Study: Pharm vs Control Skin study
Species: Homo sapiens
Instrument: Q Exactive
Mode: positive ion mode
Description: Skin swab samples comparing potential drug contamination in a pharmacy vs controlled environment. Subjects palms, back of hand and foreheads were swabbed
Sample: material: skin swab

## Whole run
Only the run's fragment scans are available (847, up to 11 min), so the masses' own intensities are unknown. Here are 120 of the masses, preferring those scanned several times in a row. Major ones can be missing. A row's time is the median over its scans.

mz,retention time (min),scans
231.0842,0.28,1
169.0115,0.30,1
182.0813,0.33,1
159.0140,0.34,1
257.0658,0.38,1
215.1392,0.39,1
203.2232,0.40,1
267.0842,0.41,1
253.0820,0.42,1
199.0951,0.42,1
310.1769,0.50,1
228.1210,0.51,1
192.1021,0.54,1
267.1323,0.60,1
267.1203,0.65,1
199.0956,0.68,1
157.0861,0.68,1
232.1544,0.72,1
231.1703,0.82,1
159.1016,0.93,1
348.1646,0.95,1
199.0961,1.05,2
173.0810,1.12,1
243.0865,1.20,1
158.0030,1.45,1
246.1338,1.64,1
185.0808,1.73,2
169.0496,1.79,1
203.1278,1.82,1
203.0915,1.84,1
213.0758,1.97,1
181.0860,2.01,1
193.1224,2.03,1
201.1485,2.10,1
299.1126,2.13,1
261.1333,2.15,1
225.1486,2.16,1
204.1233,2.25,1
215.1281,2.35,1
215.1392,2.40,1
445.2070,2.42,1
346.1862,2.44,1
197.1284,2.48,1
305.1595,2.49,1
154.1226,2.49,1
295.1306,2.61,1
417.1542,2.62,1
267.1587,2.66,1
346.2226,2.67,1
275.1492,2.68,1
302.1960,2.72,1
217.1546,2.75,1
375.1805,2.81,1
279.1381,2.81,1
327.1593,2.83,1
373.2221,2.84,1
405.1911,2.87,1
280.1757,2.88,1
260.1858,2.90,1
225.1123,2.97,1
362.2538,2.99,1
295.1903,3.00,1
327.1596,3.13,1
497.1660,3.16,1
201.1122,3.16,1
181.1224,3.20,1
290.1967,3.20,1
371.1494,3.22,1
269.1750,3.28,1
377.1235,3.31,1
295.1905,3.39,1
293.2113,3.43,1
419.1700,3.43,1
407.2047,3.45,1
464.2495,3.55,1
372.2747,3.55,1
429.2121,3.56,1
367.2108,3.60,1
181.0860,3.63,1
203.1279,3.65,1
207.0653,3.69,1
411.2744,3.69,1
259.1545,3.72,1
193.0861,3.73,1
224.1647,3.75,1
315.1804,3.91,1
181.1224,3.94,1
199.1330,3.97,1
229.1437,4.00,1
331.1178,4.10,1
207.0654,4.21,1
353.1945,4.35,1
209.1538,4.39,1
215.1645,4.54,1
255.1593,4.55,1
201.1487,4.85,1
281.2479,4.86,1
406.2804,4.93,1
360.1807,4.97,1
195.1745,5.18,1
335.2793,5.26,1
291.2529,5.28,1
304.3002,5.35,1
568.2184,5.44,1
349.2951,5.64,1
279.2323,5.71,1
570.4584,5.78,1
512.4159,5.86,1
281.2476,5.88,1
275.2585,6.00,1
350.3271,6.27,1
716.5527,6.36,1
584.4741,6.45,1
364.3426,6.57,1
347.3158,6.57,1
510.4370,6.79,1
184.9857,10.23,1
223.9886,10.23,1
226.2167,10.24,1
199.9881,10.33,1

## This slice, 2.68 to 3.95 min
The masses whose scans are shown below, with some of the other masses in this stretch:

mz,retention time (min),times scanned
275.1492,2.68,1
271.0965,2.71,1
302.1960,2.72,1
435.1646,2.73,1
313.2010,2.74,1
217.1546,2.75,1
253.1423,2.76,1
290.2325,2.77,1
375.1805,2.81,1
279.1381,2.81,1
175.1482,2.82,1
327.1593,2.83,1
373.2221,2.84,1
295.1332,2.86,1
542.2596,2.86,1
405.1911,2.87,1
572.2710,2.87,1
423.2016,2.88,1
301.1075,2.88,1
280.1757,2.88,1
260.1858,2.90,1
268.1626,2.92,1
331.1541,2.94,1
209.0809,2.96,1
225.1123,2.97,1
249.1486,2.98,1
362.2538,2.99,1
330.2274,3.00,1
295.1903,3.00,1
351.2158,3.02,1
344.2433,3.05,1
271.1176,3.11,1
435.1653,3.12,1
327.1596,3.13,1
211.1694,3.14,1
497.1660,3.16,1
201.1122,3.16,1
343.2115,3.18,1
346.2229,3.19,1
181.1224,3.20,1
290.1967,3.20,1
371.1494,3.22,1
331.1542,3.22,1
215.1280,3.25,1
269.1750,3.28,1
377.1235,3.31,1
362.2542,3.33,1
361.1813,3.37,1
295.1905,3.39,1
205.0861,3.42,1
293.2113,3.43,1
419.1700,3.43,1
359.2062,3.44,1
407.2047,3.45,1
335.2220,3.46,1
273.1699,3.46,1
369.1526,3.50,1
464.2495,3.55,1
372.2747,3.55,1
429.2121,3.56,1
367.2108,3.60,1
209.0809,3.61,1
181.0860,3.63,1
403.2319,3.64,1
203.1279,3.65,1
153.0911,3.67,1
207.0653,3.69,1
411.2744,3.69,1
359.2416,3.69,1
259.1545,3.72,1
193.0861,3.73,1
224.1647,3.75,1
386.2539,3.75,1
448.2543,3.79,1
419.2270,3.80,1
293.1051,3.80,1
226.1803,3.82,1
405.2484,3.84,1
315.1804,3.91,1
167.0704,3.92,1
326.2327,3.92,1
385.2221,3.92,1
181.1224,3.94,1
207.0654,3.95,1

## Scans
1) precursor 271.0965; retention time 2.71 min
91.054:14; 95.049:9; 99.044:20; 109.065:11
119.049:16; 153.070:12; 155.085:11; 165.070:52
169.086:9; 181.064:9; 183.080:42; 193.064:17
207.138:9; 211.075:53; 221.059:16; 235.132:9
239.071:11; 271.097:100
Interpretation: Tentatively COc1cc(C=Cc2ccc(O)c(C=O)c2)ccc1O or a related isomer (C16H14O4, [M+H]+). (p = 0.50).
Annotated peaks:
  91.054 C7H7+
  95.049 C6H7O+
  99.044 C5H7O2+
  109.065 C7H9O+
  119.049 C8H7O+
  153.070 C12H9+
  155.085 C12H11+
  165.070 C13H9+
  181.064 C13H9O+ (loss of C3H6O3)
  183.080 C13H11O+ (loss of C3H4O3)
  193.064 C14H9O+ (loss of C2H6O3)
  211.075 C14H11O2+ (loss of C2H4O2)
  221.059 C15H9O2+
  239.071 C15H11O3+ (loss of CH4O)
  271.097 C16H15O4+ (precursor)
Candidates for C16H14O4 [M+H]+, with the chance of each:
  COc1cc(C=Cc2ccc(O)c(C=O)c2)ccc1O (12%)
  COc1cc(C=Cc2ccc(O)cc2)cc(C=O)c1O (in silico) (5%)
  other (83%)

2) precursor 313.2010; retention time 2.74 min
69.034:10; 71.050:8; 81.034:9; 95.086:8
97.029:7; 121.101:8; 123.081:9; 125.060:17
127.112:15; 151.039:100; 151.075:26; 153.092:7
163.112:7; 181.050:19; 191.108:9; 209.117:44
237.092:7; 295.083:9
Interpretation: C17H29O5+; most likely C17H28O5 as [M+H]+. No structure assigned. (p = 0.79).
Annotated peaks:
  69.034 C4H5O+
  71.050 C4H7O+
  81.034 C5H5O+
  95.086 C7H11+
  97.029 C5H5O2+
  121.101 C9H13+
  123.081 C8H11O+
  125.060 C7H9O2+
  127.112 C8H15O+
  151.039 C8H7O3+
  151.075 C9H11O2+
  153.092 C9H13O2+
  163.112 C11H15O+
  209.117 C12H17O3+
Candidates for C17H28O5 [M+H]+, with the chance of each:
  Arteether, CCOC1OC2OC3(C)CCC4C(C)CCC(C1C)C24OO3 (8%)
  CCC1OC(=O)C(C)C(O)C(C)CC(C)(O)C(=O)C=CC1C (3%)
  other (89%)

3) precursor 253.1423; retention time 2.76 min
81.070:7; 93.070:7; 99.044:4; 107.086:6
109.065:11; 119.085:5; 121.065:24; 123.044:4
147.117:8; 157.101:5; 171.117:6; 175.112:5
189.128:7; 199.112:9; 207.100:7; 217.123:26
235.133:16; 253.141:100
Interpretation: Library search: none. No formula scored well. Precursor loses H2O to 235.133, C2H6O to 207.100, 3 H2O to 199.112. Low-mass fragments fit 147.117 C11H15+, 123.044 C7H7O2+, 121.065 C8H9O+, 119.085 C9H11+, 109.065 C7H9O+, 107.086 C8H11+, 99.044 C5H7O2+, 93.070 C7H9+, 81.070 C6H9+.

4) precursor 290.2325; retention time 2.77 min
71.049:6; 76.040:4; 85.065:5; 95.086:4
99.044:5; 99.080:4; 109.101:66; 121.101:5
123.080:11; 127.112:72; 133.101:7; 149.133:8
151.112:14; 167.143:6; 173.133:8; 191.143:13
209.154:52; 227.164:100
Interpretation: C15H32NO4+; most likely C15H28O4 as [M+NH4]+. No structure assigned. (p = 0.84).
Annotated peaks:
  71.049 C4H7O+
  85.065 C5H9O+
  95.086 C7H11+
  99.044 C5H7O2+
  99.080 C6H11O+
  109.101 C8H13+
  121.101 C9H13+
  123.080 C8H11O+
  127.112 C8H15O+
  133.101 C10H13+
  149.133 C11H17+
  151.112 C10H15O+
  173.133 C13H17+
  191.143 C13H19O+
  209.154 C13H21O2+
  227.164 C13H23O3+

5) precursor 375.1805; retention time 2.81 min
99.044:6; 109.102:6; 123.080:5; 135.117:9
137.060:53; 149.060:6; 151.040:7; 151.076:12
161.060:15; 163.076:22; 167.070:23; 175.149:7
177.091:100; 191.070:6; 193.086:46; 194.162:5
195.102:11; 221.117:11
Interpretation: C21H27O6+; most likely C21H26O6 as [M+H]+. No structure assigned. (p = 0.77).
Annotated peaks:
  99.044 C5H7O2+
  109.102 C8H13+
  123.080 C8H11O+
  135.117 C10H15+
  137.060 C8H9O2+
  149.060 C9H9O2+
  151.040 C8H7O3+
  151.076 C9H11O2+
  161.060 C10H9O2+
  163.076 C10H11O2+
  167.070 C9H11O3+
  175.149 C13H19+
  177.091 C11H13O2+
  191.070 C11H11O3+
  193.086 C11H13O3+
  195.102 C11H15O3+
  221.117 C13H17O3+
Candidates for C21H26O6 [M+H]+, with the chance of each:
  Hexahydrocurcumin, COc1cc(CCC(=O)CC(O)CCc2ccc(O)c(OC)c2)ccc1O (5%)
  CC=Cc1cc(OC)c(O)c(C(CO)Cc2cc(OC)c(O)c(OC)c2)c1 (4%)
  COc1cc(C2Oc3c(OC)cc(CCCO)cc3C2C)cc(OC)c1O (in silico) (4%)
  other (87%)

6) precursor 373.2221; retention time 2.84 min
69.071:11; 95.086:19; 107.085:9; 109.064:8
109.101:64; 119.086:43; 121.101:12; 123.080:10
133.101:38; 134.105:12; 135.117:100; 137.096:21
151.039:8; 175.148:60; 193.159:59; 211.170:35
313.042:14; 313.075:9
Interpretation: C19H33O7+; most likely C19H32O7 as [M+H]+. No structure assigned. (p = 0.95).
Annotated peaks:
  69.071 C5H9+
  95.086 C7H11+
  107.085 C8H11+
  109.064 C7H9O+
  109.101 C8H13+
  119.086 C9H11+
  121.101 C9H13+
  123.080 C8H11O+
  133.101 C10H13+
  135.117 C10H15+
  137.096 C9H13O+
  151.039 C8H7O3+
  175.148 C13H19+
  193.159 C13H21O+
  211.170 C13H23O2+
Candidates for C19H32O7 [M+H]+, with the chance of each:
  CC1=CC(=O)CC(C)(C)C1CCC(C)OC1OC(CO)C(O)C(O)C1O (12%)
  other (88%)

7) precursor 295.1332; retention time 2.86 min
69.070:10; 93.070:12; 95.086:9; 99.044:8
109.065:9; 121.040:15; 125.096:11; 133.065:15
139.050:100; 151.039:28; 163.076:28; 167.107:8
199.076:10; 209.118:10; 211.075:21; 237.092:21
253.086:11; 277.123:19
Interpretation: Tentative composition C19H19O3+. (p = 0.63).
Annotated peaks:
  69.070 C5H9+
  93.070 C7H9+
  95.086 C7H11+
  99.044 C5H7O2+
  109.065 C7H9O+
  125.096 C8H13O+
  133.065 C9H9O+
  151.039 C8H7O3+
  163.076 C10H11O2+
  199.076 C13H11O2+ (loss of C6H8O)
  211.075 C14H11O2+ (loss of C5H8O)
  237.092 C16H13O2+ (loss of C3H6O)
  253.086 C16H13O3+ (loss of C3H6)
  277.123 C19H17O2+ (loss of H2O)

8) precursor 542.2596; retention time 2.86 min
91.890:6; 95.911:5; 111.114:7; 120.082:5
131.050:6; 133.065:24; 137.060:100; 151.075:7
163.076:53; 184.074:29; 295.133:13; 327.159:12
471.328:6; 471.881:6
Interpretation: Tentatively Secoisolariciresinol monoglucoside, COc1cc(CC(CO)C(COC2OC(CO)C(O)C(O)C2O)Cc2ccc(O)c(OC)c2)ccc1O or a related isomer (C26H36O11, [M+NH4]+). (p = 0.52). Likely class: Lignan glycosides.
Annotated peaks:
  131.050 C9H7O+
  133.065 C9H9O+
  137.060 C8H9O2+
  151.075 C9H11O2+
  163.076 C10H11O2+
  295.133 C19H19O3+

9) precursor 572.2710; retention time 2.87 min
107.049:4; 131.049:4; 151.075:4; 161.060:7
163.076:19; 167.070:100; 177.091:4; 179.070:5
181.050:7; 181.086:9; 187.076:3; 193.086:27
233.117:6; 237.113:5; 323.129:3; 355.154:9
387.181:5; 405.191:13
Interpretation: Tentatively Ssioriside, COc1cc(CC(CO)C(COC2OCC(O)C(O)C2O)Cc2cc(OC)c(O)c(OC)c2)cc(OC)c1O or a related isomer (C27H38O12, [M+NH4]+). (p = 0.69).
Annotated peaks:
  131.049 C9H7O+
  151.075 C9H11O2+
  161.060 C10H9O2+
  163.076 C10H11O2+
  167.070 C9H11O3+
  179.070 C10H11O3+
  181.050 C9H9O4+
  181.086 C10H13O3+
  193.086 C11H13O3+
  233.117 C14H17O3+
  237.113 C13H17O4+
  405.191 C22H29O7+

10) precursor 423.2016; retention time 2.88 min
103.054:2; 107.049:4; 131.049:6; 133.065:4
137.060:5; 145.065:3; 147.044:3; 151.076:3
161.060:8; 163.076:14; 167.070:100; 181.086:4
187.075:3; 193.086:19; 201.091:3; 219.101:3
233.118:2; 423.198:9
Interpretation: Tentatively 5,5'-Dimethoxysecoisolariciresinol, COc1cc(CC(CO)C(CO)Cc2cc(OC)c(O)c(OC)c2)cc(OC)c1O (C22H30O8, [M+H]+). (p = 0.56).
Annotated peaks:
  107.049 C7H7O+
  131.049 C9H7O+
  137.060 C8H9O2+
  161.060 C10H9O2+
  163.076 C10H11O2+
  167.070 C9H11O3+
  193.086 C11H13O3+
  423.198 C22H31O8+ (precursor)
Candidates for C22H30O8 [M+H]+, with the chance of each:
  5,5'-Dimethoxysecoisolariciresinol, COc1cc(CC(CO)C(CO)Cc2cc(OC)c(O)c(OC)c2)cc(OC)c1O (56%)
  COc1cc(CC(O)C(O)CC(O)CCc2cc(OC)c(O)c(OC)c2)ccc1O (4%)
  other (40%)

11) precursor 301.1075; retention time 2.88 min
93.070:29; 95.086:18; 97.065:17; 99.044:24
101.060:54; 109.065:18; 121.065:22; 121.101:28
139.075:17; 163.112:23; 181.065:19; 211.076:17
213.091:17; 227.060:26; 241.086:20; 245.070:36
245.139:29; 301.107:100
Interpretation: Composition C17H17O5+; not identified further. A better scan would help confirm this. (p = 0.94).
Annotated peaks:
  93.070 C7H9+
  95.086 C7H11+
  97.065 C6H9O+
  99.044 C5H7O2+
  101.060 C5H9O2+
  109.065 C7H9O+
  121.065 C8H9O+
  121.101 C9H13+
  139.075 C8H11O2+
  181.065 C13H9O+
  211.076 C14H11O2+ (loss of C3H6O3)
  213.091 C14H13O2+ (loss of C3H4O3)
  241.086 C15H13O3+ (loss of C2H4O2)
  301.107 C17H17O5+ (precursor)

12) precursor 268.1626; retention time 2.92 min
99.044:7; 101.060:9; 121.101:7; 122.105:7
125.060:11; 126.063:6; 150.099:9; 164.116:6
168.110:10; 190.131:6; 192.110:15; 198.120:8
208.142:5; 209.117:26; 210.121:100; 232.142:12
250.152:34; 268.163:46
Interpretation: Composition C15H23O4+; not identified further. What was isolated is the M+1 isotope of that ion.

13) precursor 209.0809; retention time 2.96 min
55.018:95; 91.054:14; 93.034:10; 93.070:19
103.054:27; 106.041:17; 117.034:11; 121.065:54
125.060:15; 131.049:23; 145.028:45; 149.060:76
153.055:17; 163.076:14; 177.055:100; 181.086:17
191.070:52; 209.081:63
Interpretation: [M+H]+ of C11H12O4, probably Sinapaldehyde, COc1cc(C=CC=O)cc(OC)c1O. (p = 0.84).
Annotated peaks:
  55.018 C3H3O+
  91.054 C7H7+ benzyl/tropylium
  93.034 C6H5O+
  93.070 C7H9+
  103.054 C8H7+
  106.041 C7H6O+•
  117.034 C8H5O+ (loss of C3H8O3)
  121.065 C8H9O+ (loss of C3H4O3)
  125.060 C7H9O2+ (loss of C4H4O2)
  131.049 C9H7O+ (loss of C2H6O3)
  145.028 C9H5O2+
  149.060 C9H9O2+ (loss of C2H4O2)
  153.055 C8H9O3+ (piece *c1cc(OC)c(O)c(OC)c1)
  163.076 C10H11O2+ (loss of CH2O2)
  177.055 C10H9O3+ feruloyl acylium
  181.086 C10H13O3+ (loss of CO)
  191.070 C11H11O3+ (loss of H2O)
  209.081 C11H13O4+ (precursor)
Candidates for C11H12O4 [M+H]+, with the chance of each:
  Sinapaldehyde, COc1cc(C=CC=O)cc(OC)c1O (84%)
  other (16%)

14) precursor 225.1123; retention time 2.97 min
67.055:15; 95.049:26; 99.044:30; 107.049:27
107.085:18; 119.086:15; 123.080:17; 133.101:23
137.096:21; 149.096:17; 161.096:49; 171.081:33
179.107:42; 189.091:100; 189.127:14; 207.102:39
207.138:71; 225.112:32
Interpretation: C12H17O4+; most likely C12H16O4 as [M+H]+. No structure assigned. (p = 0.82).
Annotated peaks:
  67.055 C5H7+
  95.049 C6H7O+
  99.044 C5H7O2+
  107.049 C7H7O+
  107.085 C8H11+
  119.086 C9H11+
  123.080 C8H11O+
  133.101 C10H13+ (loss of C2H4O4)
  137.096 C9H13O+ (loss of C3H4O3)
  149.096 C10H13O+ (loss of C2H4O3)
  161.096 C11H13O+ (loss of CH2O2 + H2O)
  171.081 C12H11O+ (loss of 3 H2O)
  179.107 C11H15O2+ (loss of CH2O2)
  189.091 C12H13O2+ (loss of 2 H2O)
  207.102 C12H15O3+ (loss of H2O)
  225.112 C12H17O4+ (precursor)

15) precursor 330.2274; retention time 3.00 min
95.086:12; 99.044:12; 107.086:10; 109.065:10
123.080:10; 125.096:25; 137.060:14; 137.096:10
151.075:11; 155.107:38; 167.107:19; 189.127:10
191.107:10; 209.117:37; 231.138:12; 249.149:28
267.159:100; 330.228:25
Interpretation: C17H32NO5+; most likely C17H28O5 as [M+NH4]+. No structure assigned. (p = 0.84).
Annotated peaks:
  95.086 C7H11+
  99.044 C5H7O2+
  107.086 C8H11+
  109.065 C7H9O+
  123.080 C8H11O+
  125.096 C8H13O+
  137.060 C8H9O2+
  137.096 C9H13O+
  151.075 C9H11O2+
  155.107 C9H15O2+
  167.107 C10H15O2+
  231.138 C15H19O2+
  249.149 C15H21O3+
  267.159 C15H23O4+
  330.228 C17H32NO5+ (precursor)
Candidates for C17H28O5 [M+NH4]+, with the chance of each:
  Arteether, CCOC1OC2OC3(C)CCC4C(C)CCC(C1C)C24OO3 (15%)
  other (85%)

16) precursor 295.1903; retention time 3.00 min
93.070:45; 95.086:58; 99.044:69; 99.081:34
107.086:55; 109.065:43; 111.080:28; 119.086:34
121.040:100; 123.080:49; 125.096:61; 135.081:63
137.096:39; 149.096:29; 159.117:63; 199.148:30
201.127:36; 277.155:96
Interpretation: Comes out with scan 15, and together they fit one molecule, C17H28O5, as [M+NH4]+ there and [M+H-H2O]+ here. That would make the ion C17H27O4+.
Annotated peaks:
  93.070 C7H9+
  95.086 C7H11+
  99.044 C5H7O2+
  99.081 C6H11O+
  107.086 C8H11+
  109.065 C7H9O+
  111.080 C7H11O+
  119.086 C9H11+
  123.080 C8H11O+
  125.096 C8H13O+
  135.081 C9H11O+
  137.096 C9H13O+
  149.096 C10H13O+
  159.117 C12H15+
  199.148 C15H19+
  201.127 C14H17O+

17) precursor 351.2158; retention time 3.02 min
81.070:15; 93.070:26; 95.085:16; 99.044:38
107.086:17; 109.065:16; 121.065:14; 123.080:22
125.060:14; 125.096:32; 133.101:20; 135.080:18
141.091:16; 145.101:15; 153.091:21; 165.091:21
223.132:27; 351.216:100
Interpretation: Tentative composition C20H31O5+. A better scan would help confirm this. (p = 0.90).
Annotated peaks:
  81.070 C6H9+
  93.070 C7H9+
  95.085 C7H11+
  99.044 C5H7O2+
  107.086 C8H11+
  109.065 C7H9O+
  121.065 C8H9O+
  123.080 C8H11O+
  125.060 C7H9O2+
  125.096 C8H13O+
  133.101 C10H13+
  135.080 C9H11O+
  141.091 C8H13O2+
  145.101 C11H13+
  153.091 C9H13O2+
  165.091 C10H13O2+
  351.216 C20H31O5+ (precursor)

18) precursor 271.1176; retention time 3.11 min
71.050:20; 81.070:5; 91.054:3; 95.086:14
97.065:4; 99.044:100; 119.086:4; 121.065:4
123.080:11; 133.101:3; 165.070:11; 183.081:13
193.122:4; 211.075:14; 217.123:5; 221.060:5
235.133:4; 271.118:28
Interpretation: Tentative composition C13H19O6+. Another ion of the same compound would help confirm this. (p = 0.80).
Annotated peaks:
  71.050 C4H7O+
  81.070 C6H9+
  95.086 C7H11+
  99.044 C5H7O2+
  123.080 C8H11O+
  193.122 C12H17O2+ (loss of CH2O4)
  271.118 C13H19O6+ (precursor)

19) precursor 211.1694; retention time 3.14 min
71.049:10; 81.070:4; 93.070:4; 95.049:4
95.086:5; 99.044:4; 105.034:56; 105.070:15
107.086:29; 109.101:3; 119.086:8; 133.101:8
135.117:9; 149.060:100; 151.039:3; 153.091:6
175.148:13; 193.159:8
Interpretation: C13H23O2+; most likely C13H22O2 as [M+H]+. No structure assigned.

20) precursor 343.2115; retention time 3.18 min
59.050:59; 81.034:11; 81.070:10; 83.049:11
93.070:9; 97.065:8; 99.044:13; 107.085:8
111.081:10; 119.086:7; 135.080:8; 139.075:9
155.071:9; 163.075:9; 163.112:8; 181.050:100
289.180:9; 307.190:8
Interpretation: C18H31O6+; most likely C18H30O6 as [M+H]+. No structure assigned. (p = 0.79).
Annotated peaks:
  59.050 C3H7O+
  81.034 C5H5O+
  81.070 C6H9+
  83.049 C5H7O+
  93.070 C7H9+
  97.065 C6H9O+
  99.044 C5H7O2+
  107.085 C8H11+
  111.081 C7H11O+
  119.086 C9H11+
  135.080 C9H11O+
  139.075 C8H11O2+
  155.071 C8H11O3+
  163.075 C10H11O2+
  163.112 C11H15O+
  181.050 C9H9O4+
  289.180 C18H25O3+ (loss of 3 H2O)
  307.190 C18H27O4+ (loss of 2 H2O)

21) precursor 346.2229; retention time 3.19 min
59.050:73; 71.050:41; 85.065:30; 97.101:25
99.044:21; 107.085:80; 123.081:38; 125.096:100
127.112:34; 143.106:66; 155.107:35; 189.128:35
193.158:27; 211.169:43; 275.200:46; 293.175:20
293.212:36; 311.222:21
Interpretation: C17H32NO6+; most likely C17H28O6 as [M+NH4]+. No structure assigned. (p = 0.84).
Annotated peaks:
  59.050 C3H7O+
  71.050 C4H7O+
  85.065 C5H9O+
  97.101 C7H13+
  99.044 C5H7O2+
  107.085 C8H11+
  123.081 C8H11O+
  125.096 C8H13O+
  127.112 C8H15O+
  143.106 C8H15O2+
  155.107 C9H15O2+
  189.128 C13H17O+
  193.158 C13H21O+
  211.169 C13H23O2+
  293.175 C17H25O4+ (loss of 2 H2O + NH3)

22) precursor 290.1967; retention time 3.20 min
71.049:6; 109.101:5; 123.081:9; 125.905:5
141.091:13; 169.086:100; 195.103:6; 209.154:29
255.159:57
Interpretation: C14H28NO5+; most likely C14H24O5 as [M+NH4]+. No structure assigned. Some main peaks are unassigned, so the spectrum may be mixed.

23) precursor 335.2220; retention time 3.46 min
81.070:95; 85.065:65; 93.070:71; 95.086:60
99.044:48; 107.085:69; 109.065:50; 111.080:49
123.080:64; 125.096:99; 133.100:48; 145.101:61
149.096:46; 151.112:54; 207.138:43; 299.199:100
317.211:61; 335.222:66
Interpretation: Composition C20H31O4+; not identified further. (p = 1.00).
Annotated peaks:
  81.070 C6H9+
  85.065 C5H9O+
  93.070 C7H9+
  95.086 C7H11+
  99.044 C5H7O2+
  107.085 C8H11+
  109.065 C7H9O+
  111.080 C7H11O+
  123.080 C8H11O+
  125.096 C8H13O+
  133.100 C10H13+
  145.101 C11H13+
  149.096 C10H13O+
  151.112 C10H15O+
  207.138 C13H19O2+
  317.211 C20H29O3+ (loss of H2O)
  335.222 C20H31O4+ (precursor)

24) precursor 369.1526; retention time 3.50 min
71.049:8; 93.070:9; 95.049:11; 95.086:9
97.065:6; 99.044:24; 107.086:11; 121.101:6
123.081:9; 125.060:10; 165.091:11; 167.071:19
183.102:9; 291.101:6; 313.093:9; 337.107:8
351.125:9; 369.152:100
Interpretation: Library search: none. Candidate ion formulas, none certain: C16H26NaO8+, score 0.10. Low-mass fragments fit 167.071 C9H11O3+, 165.091 C10H13O2+, 125.060 C7H9O2+, 123.081 C8H11O+, 121.101 C9H13+, 107.086 C8H11+, 99.044 C5H7O2+, 97.065 C6H9O+, 95.086 C7H11+, 95.049 C6H7O+, 93.070 C7H9+, 71.049 C4H7O+.

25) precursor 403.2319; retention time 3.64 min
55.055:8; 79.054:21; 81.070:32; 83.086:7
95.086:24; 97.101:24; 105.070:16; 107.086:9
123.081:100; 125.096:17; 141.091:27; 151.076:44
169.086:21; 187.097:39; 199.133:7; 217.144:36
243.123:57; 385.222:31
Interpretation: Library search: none. Candidate ion formulas, none certain: C20H35O8+, score 0.88. If right, neutral C20H34O8, [M+H]+. Assuming C20H35O8+: fragment formulas: 385.222 C20H33O7+, 243.123 C12H19O5+, 217.144 C11H21O4+, 199.133 C11H19O3+, 187.097 C9H15O4+, 169.086 C9H13O3+, 151.076 C9H11O2+, 141.091 C8H13O2+, 125.096 C8H13O+, 123.081 C8H11O+, 107.086 C8H11+, 105.070 C8H9+, 97.101 C7H13+, 95.086 C7H11+, 83.086 C6H11+, 81.070 C6H9+, 79.054 C6H7+, 55.055 C4H7+. Precursor loses H2O to 385.222.

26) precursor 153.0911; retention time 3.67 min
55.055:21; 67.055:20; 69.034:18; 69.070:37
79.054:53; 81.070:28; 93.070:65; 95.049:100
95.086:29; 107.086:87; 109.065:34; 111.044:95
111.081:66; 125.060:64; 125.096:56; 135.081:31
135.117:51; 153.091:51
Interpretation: C9H13O2+; most likely C9H12O2 as [M+H]+. No structure assigned. (p = 0.75).
Annotated peaks:
  55.055 C4H7+ (loss of C5H6O2)
  67.055 C5H7+ (loss of C4H6O2)
  69.034 C4H5O+ (loss of C5H8O)
  69.070 C5H9+ (loss of C4H4O2)
  79.054 C6H7+ (loss of C3H6O2)
  81.070 C6H9+ (loss of C3H4O2)
  93.070 C7H9+ (loss of C2H4O2)
  95.049 C6H7O+ (loss of C3H6O)
  95.086 C7H11+ (loss of C2H2O2)
  107.086 C8H11+ (loss of CH2O2)
  109.065 C7H9O+ (loss of C2H4O)
  111.044 C6H7O2+ (loss of C3H6)
  111.081 C7H11O+ (loss of C2H2O)
  125.060 C7H9O2+ (loss of C2H4)
  125.096 C8H13O+ (loss of CO)
  135.081 C9H11O+ (loss of H2O)
  153.091 C9H13O2+ (precursor)

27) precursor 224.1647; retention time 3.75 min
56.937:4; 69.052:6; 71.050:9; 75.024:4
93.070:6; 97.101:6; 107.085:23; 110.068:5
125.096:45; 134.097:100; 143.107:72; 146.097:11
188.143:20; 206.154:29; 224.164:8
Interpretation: Composition C13H22NO2+; not identified further. (p = 1.00).
Annotated peaks:
  71.050 C4H7O+
  93.070 C7H9+
  97.101 C7H13+
  107.085 C8H11+
  125.096 C8H13O+ (loss of C5H9NO)
  134.097 C9H12N+ (loss of C4H10O2)
  143.107 C8H15O2+ (loss of C5H7N)
  146.097 C10H12N+
  188.143 C13H18N+ (loss of 2 H2O)
  206.154 C13H20NO+ (loss of H2O)
  224.164 C13H22NO2+ (precursor)

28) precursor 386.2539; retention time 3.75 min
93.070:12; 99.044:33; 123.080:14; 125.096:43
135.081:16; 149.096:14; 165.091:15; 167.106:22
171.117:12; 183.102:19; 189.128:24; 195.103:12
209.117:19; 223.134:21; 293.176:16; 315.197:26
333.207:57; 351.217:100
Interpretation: Tentative composition C20H36NO6+. (p = 0.85).
Annotated peaks:
  93.070 C7H9+
  99.044 C5H7O2+
  123.080 C8H11O+
  125.096 C8H13O+
  135.081 C9H11O+
  149.096 C10H13O+
  165.091 C10H13O2+
  167.106 C10H15O2+
  171.117 C13H15+
  183.102 C10H15O3+
  189.128 C13H17O+
  195.103 C11H15O3+
  209.117 C12H17O3+
  223.134 C13H19O3+
  293.176 C17H25O4+
  315.197 C20H27O3+
  333.207 C20H29O4+ (loss of 2 H2O + NH3)
  351.217 C20H31O5+ (loss of H2O + NH3)

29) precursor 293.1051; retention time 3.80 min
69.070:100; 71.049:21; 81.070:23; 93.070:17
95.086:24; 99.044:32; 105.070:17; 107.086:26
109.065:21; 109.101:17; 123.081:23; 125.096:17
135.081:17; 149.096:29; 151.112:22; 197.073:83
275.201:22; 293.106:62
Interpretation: Best structure, with high confidence: Climbazole, CC(C)(C)C(=O)C(Oc1ccc(Cl)cc1)n1ccnc1 (C15H17ClN2O2, [M+H]+). (p = 1.00). Likely class: Phenol ethers.
Annotated peaks:
  69.070 C5H9+
  71.049 C4H7O+
  81.070 C6H9+
  93.070 C7H9+
  95.086 C7H11+
  99.044 C5H7O2+
  105.070 C8H9+
  107.086 C8H11+
  109.065 C7H9O+
  109.101 C8H13+
  123.081 C8H11O+
  125.096 C8H13O+
  135.081 C9H11O+
  149.096 C10H13O+
  151.112 C10H15O+
  197.073 C11H14ClO+ (loss of C4H4N2O)
  293.106 C15H18ClN2O2+ (precursor)
Candidates for C15H17ClN2O2 [M+H]+, with the chance of each:
  Climbazole, CC(C)(C)C(=O)C(Oc1ccc(Cl)cc1)n1ccnc1 (100%)
  other (0%)

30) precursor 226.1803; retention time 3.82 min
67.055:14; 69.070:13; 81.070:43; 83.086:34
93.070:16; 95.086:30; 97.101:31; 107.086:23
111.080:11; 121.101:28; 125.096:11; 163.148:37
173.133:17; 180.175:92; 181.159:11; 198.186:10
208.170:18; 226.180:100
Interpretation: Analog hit: FA 13:1;O2 | [M+H-H2O]+ | delta -0.9840 | +HN -O. (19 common, 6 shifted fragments) That gives C13H24NO2+. Probably O replaced by NH (such as acid to amide); the site is not known. Treat the relationship as a lead only.
Annotated peaks:
  67.055 C5H7+
  69.070 C5H9+
  81.070 C6H9+
  83.086 C6H11+
  93.070 C7H9+
  95.086 C7H11+
  97.101 C7H13+
  107.086 C8H11+
  111.080 C7H11O+
  121.101 C9H13+
  125.096 C8H13O+
  163.148 C12H19+ (loss of CH5NO2)
  180.175 C12H22N+ (loss of CH2O2)
  181.159 C12H21O+ (loss of CH3NO)
  226.180 C13H24NO2+ (precursor)

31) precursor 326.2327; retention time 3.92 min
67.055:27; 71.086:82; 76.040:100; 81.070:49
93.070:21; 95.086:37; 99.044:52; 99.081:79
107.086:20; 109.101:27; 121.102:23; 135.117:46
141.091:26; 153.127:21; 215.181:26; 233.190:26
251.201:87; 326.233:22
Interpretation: Tentatively the lipid FA 16:2;O amide of glycine (C18H31NO4, [M+H]+). (p = 0.51).
Annotated peaks:
  67.055 C5H7+
  71.086 C5H11+
  76.040 C2H6NO2+
  81.070 C6H9+
  93.070 C7H9+
  95.086 C7H11+
  99.044 C5H7O2+
  99.081 C6H11O+
  107.086 C8H11+
  109.101 C8H13+
  121.102 C9H13+
  135.117 C10H15+
  141.091 C8H13O2+
  153.127 C10H17O+
  215.181 C16H23+
  233.190 C16H25O+ (loss of C2H7NO3)
  251.201 C16H27O2+ (loss of C2H5NO2)
  326.233 C18H32NO4+ (precursor)

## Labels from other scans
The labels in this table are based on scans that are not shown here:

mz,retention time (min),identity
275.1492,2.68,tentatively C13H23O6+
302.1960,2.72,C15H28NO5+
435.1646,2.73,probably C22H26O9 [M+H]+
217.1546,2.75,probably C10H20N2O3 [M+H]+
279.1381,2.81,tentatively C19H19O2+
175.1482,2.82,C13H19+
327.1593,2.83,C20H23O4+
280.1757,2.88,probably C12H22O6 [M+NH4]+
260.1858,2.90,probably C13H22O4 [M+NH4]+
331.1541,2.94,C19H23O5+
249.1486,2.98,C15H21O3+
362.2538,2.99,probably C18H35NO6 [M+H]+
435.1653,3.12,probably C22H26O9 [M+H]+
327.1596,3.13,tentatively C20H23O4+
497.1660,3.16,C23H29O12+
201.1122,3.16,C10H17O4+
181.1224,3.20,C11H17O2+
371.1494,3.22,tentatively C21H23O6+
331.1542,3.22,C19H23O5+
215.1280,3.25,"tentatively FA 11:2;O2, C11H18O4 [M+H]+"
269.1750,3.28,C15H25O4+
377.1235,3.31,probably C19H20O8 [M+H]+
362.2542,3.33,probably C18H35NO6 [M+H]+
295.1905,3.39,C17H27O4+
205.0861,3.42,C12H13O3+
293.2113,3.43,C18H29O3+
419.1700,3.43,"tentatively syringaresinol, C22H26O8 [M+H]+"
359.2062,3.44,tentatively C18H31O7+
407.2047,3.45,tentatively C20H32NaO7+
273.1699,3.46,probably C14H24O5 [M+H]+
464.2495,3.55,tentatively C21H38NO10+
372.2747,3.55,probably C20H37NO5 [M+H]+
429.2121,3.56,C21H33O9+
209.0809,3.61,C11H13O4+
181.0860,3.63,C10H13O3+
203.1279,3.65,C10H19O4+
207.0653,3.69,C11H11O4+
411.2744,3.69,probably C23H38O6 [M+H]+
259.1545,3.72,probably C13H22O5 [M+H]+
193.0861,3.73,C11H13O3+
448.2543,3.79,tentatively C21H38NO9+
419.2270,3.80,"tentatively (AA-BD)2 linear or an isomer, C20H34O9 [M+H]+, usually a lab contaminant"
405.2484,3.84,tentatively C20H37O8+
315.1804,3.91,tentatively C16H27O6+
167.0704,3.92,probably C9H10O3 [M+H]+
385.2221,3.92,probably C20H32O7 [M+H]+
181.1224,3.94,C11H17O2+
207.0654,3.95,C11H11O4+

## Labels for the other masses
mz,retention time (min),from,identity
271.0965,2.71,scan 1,"tentatively COc1cc(C=Cc2ccc(O)c(C=O)c2)ccc1O or an isomer, C16H14O4 [M+H]+"
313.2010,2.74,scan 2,probably C17H28O5 [M+H]+
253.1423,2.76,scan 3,unknown
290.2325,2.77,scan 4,probably C15H28O4 [M+NH4]+
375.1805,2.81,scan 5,probably C21H26O6 [M+H]+
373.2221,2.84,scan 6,probably C19H32O7 [M+H]+
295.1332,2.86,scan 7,tentatively C19H19O3+
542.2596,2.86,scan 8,"tentatively Secoisolariciresinol monoglucoside or an isomer, C26H36O11 [M+NH4]+"
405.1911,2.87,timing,"probably [M+H-H2O]+ of the molecule that gives 423.2016 (tentatively 5,5'-Dimethoxysecoisolariciresinol)"
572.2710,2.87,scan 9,"tentatively Ssioriside or an isomer, C27H38O12 [M+NH4]+"
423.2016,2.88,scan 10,"tentatively 5,5'-Dimethoxysecoisolariciresinol, C22H30O8 [M+H]+"
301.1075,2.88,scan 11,probably C17H17O5+
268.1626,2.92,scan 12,perhaps an isotope peak of C15H23O4+
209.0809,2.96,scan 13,"likely Sinapaldehyde, C11H12O4 [M+H]+"
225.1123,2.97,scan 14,probably C12H16O4 [M+H]+
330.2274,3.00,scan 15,probably C17H28O5 [M+NH4]+
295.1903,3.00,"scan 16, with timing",probably [M+H-H2O]+ of the molecule that gives 330.2274 (C17H28O5)
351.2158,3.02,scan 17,tentatively C20H31O5+
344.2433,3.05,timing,probably [M+H-H2O]+ of the molecule that gives 362.2538 (C18H35NO6)
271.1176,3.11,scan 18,tentatively C13H19O6+
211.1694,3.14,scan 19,probably C13H22O2 [M+H]+
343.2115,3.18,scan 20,probably C18H30O6 [M+H]+
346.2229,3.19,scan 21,probably C17H28O6 [M+NH4]+
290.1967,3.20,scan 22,probably C14H24O5 [M+NH4]+ (the spectrum may be mixed)
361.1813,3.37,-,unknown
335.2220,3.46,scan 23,C20H31O4+
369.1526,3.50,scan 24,unknown
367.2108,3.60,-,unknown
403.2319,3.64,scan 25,unknown
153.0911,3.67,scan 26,probably C9H12O2 [M+H]+
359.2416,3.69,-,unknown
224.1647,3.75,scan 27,C13H22NO2+
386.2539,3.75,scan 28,tentatively C20H36NO6+
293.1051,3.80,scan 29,"Climbazole, C15H17ClN2O2 [M+H]+"
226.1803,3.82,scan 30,C13H24NO2+
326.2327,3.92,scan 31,"tentatively FA 16:2;O amide of glycine, C18H31NO4 [M+H]+"

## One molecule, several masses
- At 2.88 min, 2 masses probably come from one molecule, tentatively 5,5'-Dimethoxysecoisolariciresinol (C22H30O8): 423.2016 [M+H]+ and 405.1911 [M+H-H2O]+.
- At 2.99 min, 2 masses probably come from one molecule, C18H35NO6: 362.2538 [M+H]+ and 344.2433 [M+H-H2O]+.
- At 3.00 min, 2 masses probably come from one molecule, C17H28O5: 330.2274 [M+NH4]+ and 295.1903 [M+H-H2O]+.